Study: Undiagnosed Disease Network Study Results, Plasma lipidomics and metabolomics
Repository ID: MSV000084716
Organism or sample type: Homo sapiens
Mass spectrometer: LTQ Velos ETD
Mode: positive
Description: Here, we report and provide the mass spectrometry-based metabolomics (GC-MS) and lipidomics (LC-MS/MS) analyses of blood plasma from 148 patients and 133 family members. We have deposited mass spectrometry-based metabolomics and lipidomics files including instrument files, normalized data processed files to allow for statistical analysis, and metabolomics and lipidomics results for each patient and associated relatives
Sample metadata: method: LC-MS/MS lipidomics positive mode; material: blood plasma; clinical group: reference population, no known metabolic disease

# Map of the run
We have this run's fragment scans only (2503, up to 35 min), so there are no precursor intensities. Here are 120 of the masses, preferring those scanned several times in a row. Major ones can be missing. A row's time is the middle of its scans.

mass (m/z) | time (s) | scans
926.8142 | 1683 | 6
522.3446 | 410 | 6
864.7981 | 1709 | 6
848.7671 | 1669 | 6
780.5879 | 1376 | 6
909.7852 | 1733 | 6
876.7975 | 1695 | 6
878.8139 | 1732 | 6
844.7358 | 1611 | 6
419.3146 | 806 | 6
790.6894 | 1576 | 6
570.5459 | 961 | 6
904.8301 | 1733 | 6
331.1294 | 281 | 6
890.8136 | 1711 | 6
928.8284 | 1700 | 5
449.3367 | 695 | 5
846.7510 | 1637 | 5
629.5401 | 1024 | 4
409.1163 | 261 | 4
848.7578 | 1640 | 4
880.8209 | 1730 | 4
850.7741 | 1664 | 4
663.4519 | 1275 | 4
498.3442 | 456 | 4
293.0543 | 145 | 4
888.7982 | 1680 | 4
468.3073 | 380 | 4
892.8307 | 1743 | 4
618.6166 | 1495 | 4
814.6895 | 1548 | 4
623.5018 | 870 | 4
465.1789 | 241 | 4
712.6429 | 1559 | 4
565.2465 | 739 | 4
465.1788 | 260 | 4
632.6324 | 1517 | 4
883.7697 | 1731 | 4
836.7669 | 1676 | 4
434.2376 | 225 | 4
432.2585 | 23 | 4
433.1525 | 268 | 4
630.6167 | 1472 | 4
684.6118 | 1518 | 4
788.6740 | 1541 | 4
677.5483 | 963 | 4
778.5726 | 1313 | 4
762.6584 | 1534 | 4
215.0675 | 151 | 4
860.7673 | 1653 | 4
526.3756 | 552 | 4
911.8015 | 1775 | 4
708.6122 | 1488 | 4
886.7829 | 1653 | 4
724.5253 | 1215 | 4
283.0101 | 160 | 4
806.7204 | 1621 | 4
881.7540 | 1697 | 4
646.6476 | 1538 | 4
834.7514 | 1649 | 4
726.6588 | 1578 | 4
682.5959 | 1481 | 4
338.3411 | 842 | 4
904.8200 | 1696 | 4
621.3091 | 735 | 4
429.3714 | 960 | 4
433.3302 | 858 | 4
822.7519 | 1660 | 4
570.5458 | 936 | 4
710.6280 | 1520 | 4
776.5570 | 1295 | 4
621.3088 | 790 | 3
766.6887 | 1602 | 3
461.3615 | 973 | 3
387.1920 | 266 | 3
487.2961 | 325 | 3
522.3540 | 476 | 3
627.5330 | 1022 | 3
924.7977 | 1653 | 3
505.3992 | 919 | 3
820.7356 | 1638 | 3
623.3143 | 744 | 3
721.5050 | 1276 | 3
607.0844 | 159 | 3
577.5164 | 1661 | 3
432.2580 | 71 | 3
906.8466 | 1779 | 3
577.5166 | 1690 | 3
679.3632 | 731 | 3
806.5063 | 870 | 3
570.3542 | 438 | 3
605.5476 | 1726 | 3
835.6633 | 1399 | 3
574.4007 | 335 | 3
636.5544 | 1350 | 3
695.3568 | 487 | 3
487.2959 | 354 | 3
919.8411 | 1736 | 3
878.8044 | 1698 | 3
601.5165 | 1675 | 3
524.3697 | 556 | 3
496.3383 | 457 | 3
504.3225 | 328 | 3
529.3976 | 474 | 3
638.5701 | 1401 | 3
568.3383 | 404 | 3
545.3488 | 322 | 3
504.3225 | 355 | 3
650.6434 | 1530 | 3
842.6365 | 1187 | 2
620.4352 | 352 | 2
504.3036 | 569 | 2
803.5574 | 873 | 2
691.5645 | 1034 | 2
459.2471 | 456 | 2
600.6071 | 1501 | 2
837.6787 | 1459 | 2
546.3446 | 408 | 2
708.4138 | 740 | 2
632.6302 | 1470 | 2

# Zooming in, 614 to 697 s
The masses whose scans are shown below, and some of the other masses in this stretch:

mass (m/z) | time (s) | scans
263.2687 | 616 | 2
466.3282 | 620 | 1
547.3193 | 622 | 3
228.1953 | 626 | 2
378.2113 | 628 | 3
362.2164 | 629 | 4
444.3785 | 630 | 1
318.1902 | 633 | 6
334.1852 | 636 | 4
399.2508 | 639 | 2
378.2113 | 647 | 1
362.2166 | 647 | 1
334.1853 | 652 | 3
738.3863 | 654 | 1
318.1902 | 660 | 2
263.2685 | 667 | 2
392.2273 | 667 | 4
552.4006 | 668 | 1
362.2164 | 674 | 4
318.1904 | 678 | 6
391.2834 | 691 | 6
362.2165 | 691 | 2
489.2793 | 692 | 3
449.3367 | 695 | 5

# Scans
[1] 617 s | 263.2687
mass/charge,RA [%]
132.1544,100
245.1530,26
Tentative composition C14H35N2O2+. A better scan would help confirm this. Some main peaks are unassigned, so the spectrum may be mixed.

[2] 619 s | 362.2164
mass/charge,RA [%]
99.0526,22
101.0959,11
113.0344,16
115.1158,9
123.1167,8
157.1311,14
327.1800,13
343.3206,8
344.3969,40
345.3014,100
Composition C17H32NO7+; not identified further. A better scan would help confirm this.

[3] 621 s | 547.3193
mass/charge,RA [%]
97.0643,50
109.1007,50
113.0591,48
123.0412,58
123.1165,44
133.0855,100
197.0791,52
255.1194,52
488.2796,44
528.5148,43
Small ions: 133.0855 C6H13O3+, 123.1165 C9H15+, 109.1007 C8H13+, 97.0643 C6H9O+. Commonly read as 133.0855 (polyethylene glycol unit), though other structures fit. No formula scored well. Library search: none.

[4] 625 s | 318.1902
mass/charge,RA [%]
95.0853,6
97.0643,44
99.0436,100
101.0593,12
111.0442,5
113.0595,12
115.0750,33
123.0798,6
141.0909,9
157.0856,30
Likely formula C15H24O6 ([M+NH4]+, ion C15H28NO6+). Confidence 0.87.
Peak formulas, by exact mass: 95.0853 C7H11+ | 97.0643 C6H9O+ | 99.0436 C5H7O2+ | 101.0593 C5H9O2+ | 111.0442 C6H7O2+ | 113.0595 C6H9O2+ | 115.0750 C6H11O2+ | 123.0798 C8H11O+ | 141.0909 C8H13O2+ | 157.0856 C8H13O3+
Candidates for C15H24O6 [M+NH4]+, with the chance of each: CC=COC1C(C2COC(C)(C)O2)OC2OC(C)(C)OC21 0.11 | none of these 0.89

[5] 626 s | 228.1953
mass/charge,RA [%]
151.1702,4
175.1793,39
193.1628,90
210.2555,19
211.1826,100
Tentative composition C13H26NO2+. Some main peaks are unassigned, so the spectrum may be mixed.

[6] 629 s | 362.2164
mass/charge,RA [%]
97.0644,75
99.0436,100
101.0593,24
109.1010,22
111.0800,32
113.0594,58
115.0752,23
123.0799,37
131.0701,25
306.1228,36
Likely formula C17H28O7 ([M+NH4]+, ion C17H32NO7+). Confidence 0.79.
Peak formulas, by exact mass: 97.0644 C6H9O+ | 99.0436 C5H7O2+ | 101.0593 C5H9O2+ | 109.1010 C8H13+ | 111.0800 C7H11O+ | 113.0594 C6H9O2+ | 115.0752 C6H11O2+ | 123.0799 C8H11O+ | 131.0701 C6H11O3+

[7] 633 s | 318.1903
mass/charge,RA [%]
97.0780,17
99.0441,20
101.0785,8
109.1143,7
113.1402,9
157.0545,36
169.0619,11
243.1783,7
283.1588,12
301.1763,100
Composition C15H28NO6+; not identified further. A better scan would help confirm this. Some main peaks are unassigned, so the spectrum may be mixed.

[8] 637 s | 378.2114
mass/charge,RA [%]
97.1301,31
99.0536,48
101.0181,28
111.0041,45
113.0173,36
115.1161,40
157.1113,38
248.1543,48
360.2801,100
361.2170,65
No formula scored well. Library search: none.

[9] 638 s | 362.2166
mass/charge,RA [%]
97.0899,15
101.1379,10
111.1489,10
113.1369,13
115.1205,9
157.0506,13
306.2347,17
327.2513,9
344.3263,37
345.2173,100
Composition C17H32NO7+; not identified further. A better scan would help confirm this.

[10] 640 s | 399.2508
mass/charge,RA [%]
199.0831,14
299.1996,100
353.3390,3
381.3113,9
Composition C18H40O7P+; not identified further. A better scan would help confirm this.

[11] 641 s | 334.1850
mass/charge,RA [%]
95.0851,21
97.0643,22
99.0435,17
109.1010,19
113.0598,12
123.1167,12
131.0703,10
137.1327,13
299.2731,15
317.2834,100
Tentative composition C15H28NO7+. The call may need more than this one scan. Confidence 0.76.
Peak formulas, by exact mass: 95.0851 C7H11+ | 97.0643 C6H9O+ | 99.0435 C5H7O2+ | 109.1010 C8H13+ | 113.0598 C6H9O2+ | 123.1167 C9H15+ | 131.0703 C6H11O3+ | 137.1327 C10H17+

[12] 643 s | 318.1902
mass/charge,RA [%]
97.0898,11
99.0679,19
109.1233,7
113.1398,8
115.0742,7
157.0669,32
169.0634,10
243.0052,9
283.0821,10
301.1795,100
Composition C15H28NO6+; not identified further. A better scan would help confirm this. Some main peaks are unassigned, so the spectrum may be mixed.

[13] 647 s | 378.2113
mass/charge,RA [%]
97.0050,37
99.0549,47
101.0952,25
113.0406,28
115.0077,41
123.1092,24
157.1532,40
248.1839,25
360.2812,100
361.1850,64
Precursor loses NH3 to 361.1850. Small ions: 99.0549 C4H7N2O+. No formula scored well. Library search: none.

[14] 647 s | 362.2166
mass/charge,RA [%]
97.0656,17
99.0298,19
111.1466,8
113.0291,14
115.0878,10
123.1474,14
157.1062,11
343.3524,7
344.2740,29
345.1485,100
Composition C17H32NO7+; not identified further. A better scan would help confirm this.

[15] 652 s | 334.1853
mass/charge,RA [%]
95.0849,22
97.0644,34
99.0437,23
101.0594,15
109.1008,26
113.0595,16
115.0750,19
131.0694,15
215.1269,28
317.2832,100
Tentative composition C15H28NO7+. The call may need more than this one scan. Confidence 0.76.
Peak formulas, by exact mass: 95.0849 C7H11+ | 97.0644 C6H9O+ | 99.0437 C5H7O2+ | 101.0594 C5H9O2+ | 109.1008 C8H13+ | 113.0595 C6H9O2+ | 115.0750 C6H11O2+ | 131.0694 C6H11O3+ | 215.1269 C11H19O4+

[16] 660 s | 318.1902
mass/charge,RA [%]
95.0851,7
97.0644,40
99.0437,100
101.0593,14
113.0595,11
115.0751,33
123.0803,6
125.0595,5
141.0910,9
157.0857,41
Likely formula C15H24O6 ([M+NH4]+, ion C15H28NO6+). Confidence 0.87.
Peak formulas, by exact mass: 95.0851 C7H11+ | 97.0644 C6H9O+ | 99.0437 C5H7O2+ | 101.0593 C5H9O2+ | 113.0595 C6H9O2+ | 115.0751 C6H11O2+ | 123.0803 C8H11O+ | 125.0595 C7H9O2+ | 141.0910 C8H13O2+ | 157.0857 C8H13O3+
Candidates for C15H24O6 [M+NH4]+, with the chance of each: CC=COC1C(C2COC(C)(C)O2)OC2OC(C)(C)OC21 0.11 | none of these 0.89

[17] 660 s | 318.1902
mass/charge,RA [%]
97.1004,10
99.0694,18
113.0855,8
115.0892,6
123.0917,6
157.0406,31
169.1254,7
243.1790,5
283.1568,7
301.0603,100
Composition C15H28NO6+; not identified further. A better scan would help confirm this. Some main peaks are unassigned, so the spectrum may be mixed.

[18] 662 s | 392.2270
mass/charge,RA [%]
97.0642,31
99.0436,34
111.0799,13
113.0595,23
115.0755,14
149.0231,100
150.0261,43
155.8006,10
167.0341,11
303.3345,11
Small ions: 115.0755 C6H11O2+, 113.0595 C6H9O2+, 111.0799 C7H11O+, 99.0436 C5H7O2+. No formula scored well. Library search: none.

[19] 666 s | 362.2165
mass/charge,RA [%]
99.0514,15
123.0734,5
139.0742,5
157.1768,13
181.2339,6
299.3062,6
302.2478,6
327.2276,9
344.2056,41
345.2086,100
Tentative composition C17H32NO7+. A better scan would help confirm this.

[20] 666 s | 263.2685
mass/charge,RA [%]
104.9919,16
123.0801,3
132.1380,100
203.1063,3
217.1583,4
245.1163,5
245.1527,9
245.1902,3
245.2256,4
Tentative composition C14H35N2O2+. Confidence 0.74.
Peak formulas, by exact mass: 132.1380 C7H18NO+

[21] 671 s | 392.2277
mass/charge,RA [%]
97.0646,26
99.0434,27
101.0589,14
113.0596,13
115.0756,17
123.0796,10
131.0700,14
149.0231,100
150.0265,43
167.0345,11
Small ions: 131.0700 C6H11O3+, 115.0756 C6H11O2+, 113.0596 C6H9O2+, 97.0646 C6H9O+. No formula scored well. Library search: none.

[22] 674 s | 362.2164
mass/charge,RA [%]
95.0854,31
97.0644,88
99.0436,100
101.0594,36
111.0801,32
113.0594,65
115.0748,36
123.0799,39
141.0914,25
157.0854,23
Likely formula C17H28O7 ([M+NH4]+, ion C17H32NO7+). Confidence 0.77.
Peak formulas, by exact mass: 95.0854 C7H11+ | 97.0644 C6H9O+ | 99.0436 C5H7O2+ | 101.0594 C5H9O2+ | 111.0801 C7H11O+ | 113.0594 C6H9O2+ | 115.0748 C6H11O2+ | 123.0799 C8H11O+ | 141.0914 C8H13O2+ | 157.0854 C8H13O3+

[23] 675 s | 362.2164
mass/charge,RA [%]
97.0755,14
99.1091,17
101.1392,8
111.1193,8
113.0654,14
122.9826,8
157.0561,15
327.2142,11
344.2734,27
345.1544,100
Composition C17H32NO7+; not identified further. A better scan would help confirm this.

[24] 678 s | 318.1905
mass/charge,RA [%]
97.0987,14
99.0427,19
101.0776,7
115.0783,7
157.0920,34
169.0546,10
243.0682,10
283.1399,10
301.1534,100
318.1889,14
Composition C15H28NO6+; not identified further. A better scan would help confirm this.

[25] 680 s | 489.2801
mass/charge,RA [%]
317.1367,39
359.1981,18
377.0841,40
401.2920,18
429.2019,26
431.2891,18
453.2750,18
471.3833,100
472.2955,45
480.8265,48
Tentative composition C26H42NaO7+. A better scan would help confirm this.

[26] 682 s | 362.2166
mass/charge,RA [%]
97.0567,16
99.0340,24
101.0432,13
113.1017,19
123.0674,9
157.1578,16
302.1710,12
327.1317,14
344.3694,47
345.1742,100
Composition C17H32NO7+; not identified further. A better scan would help confirm this.

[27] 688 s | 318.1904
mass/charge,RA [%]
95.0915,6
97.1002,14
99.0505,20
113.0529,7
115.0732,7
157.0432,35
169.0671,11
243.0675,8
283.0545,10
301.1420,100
Composition C15H28NO6+; not identified further. A better scan would help confirm this. Some main peaks are unassigned, so the spectrum may be mixed.

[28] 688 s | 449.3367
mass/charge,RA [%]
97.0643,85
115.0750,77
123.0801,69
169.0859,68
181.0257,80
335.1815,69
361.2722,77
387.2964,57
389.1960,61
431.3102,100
Tentative composition C26H45N2O4+. A better scan would help confirm this.

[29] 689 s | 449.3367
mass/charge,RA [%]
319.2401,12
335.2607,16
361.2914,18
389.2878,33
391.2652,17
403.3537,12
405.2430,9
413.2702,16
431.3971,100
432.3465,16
Tentative composition C26H45N2O4+. A better scan would help confirm this.

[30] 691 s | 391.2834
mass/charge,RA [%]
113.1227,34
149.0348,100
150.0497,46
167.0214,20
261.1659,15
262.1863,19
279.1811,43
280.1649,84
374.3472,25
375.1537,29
Tentative composition C24H39O4+. A better scan would help confirm this. Some main peaks are unassigned, so the spectrum may be mixed.

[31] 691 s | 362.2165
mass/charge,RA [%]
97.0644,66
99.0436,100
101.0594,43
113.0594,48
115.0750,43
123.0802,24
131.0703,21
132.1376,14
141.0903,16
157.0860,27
Likely formula C17H28O7 ([M+NH4]+, ion C17H32NO7+). Confidence 0.78.
Peak formulas, by exact mass: 97.0644 C6H9O+ | 99.0436 C5H7O2+ | 101.0594 C5H9O2+ | 113.0594 C6H9O2+ | 115.0750 C6H11O2+ | 123.0802 C8H11O+ | 131.0703 C6H11O3+ | 141.0903 C8H13O2+ | 157.0860 C8H13O3+

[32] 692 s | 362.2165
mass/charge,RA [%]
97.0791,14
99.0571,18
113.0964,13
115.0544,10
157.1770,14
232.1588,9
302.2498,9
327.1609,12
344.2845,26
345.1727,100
Composition C17H32NO7+; not identified further. A better scan would help confirm this.

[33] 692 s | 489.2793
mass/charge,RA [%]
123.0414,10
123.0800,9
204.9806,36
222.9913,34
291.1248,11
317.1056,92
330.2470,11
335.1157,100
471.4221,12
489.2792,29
Small ions: 123.0800 C8H11O+. No formula scored well. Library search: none.

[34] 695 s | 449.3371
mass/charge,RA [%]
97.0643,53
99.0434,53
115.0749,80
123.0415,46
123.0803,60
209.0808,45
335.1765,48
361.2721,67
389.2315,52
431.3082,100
Tentative composition C26H45N2O4+. A better scan would help confirm this.

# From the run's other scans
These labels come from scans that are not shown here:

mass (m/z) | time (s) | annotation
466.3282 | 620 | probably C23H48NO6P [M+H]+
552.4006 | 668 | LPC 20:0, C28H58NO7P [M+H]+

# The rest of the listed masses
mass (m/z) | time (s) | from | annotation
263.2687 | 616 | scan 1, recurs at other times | tentatively C14H35N2O2+ (the spectrum may be mixed) (perhaps background, or a peak's tail)
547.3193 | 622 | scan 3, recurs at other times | unknown (perhaps background, or a peak's tail)
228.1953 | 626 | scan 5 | tentatively C13H26NO2+ (the spectrum may be mixed)
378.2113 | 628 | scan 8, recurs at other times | unknown (perhaps background, or a peak's tail)
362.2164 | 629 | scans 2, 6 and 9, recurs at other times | probably C17H28O7 [M+NH4]+ (perhaps background, or a peak's tail)
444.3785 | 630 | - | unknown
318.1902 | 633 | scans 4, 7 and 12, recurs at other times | probably C15H24O6 [M+NH4]+ (perhaps background, or a peak's tail)
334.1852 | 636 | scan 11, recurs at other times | tentatively C15H28NO7+ (perhaps background, or a peak's tail)
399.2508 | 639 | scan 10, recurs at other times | probably C18H40O7P+ (perhaps background, or a peak's tail)
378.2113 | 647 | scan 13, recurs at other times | unknown (perhaps background, or a peak's tail)
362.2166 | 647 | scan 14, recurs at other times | probably C17H32NO7+ (perhaps background, or a peak's tail)
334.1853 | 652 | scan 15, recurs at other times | tentatively C15H28NO7+ (perhaps background, or a peak's tail)
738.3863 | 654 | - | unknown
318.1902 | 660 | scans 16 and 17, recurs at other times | probably C15H24O6 [M+NH4]+ (perhaps background, or a peak's tail)
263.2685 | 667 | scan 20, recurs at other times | tentatively C14H35N2O2+ (perhaps background, or a peak's tail)
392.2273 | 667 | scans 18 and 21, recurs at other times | unknown (perhaps background, or a peak's tail)
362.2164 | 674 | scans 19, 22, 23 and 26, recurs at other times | probably C17H28O7 [M+NH4]+ (perhaps background, or a peak's tail)
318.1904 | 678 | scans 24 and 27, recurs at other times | probably C15H28NO6+ (perhaps background, or a peak's tail)
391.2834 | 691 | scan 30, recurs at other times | tentatively C24H39O4+ (the spectrum may be mixed) (perhaps background, or a peak's tail)
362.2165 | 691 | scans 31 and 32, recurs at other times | probably C17H28O7 [M+NH4]+ (perhaps background, or a peak's tail)
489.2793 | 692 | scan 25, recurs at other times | tentatively C26H42NaO7+ (perhaps background, or a peak's tail)
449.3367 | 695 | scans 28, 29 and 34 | tentatively C26H45N2O4+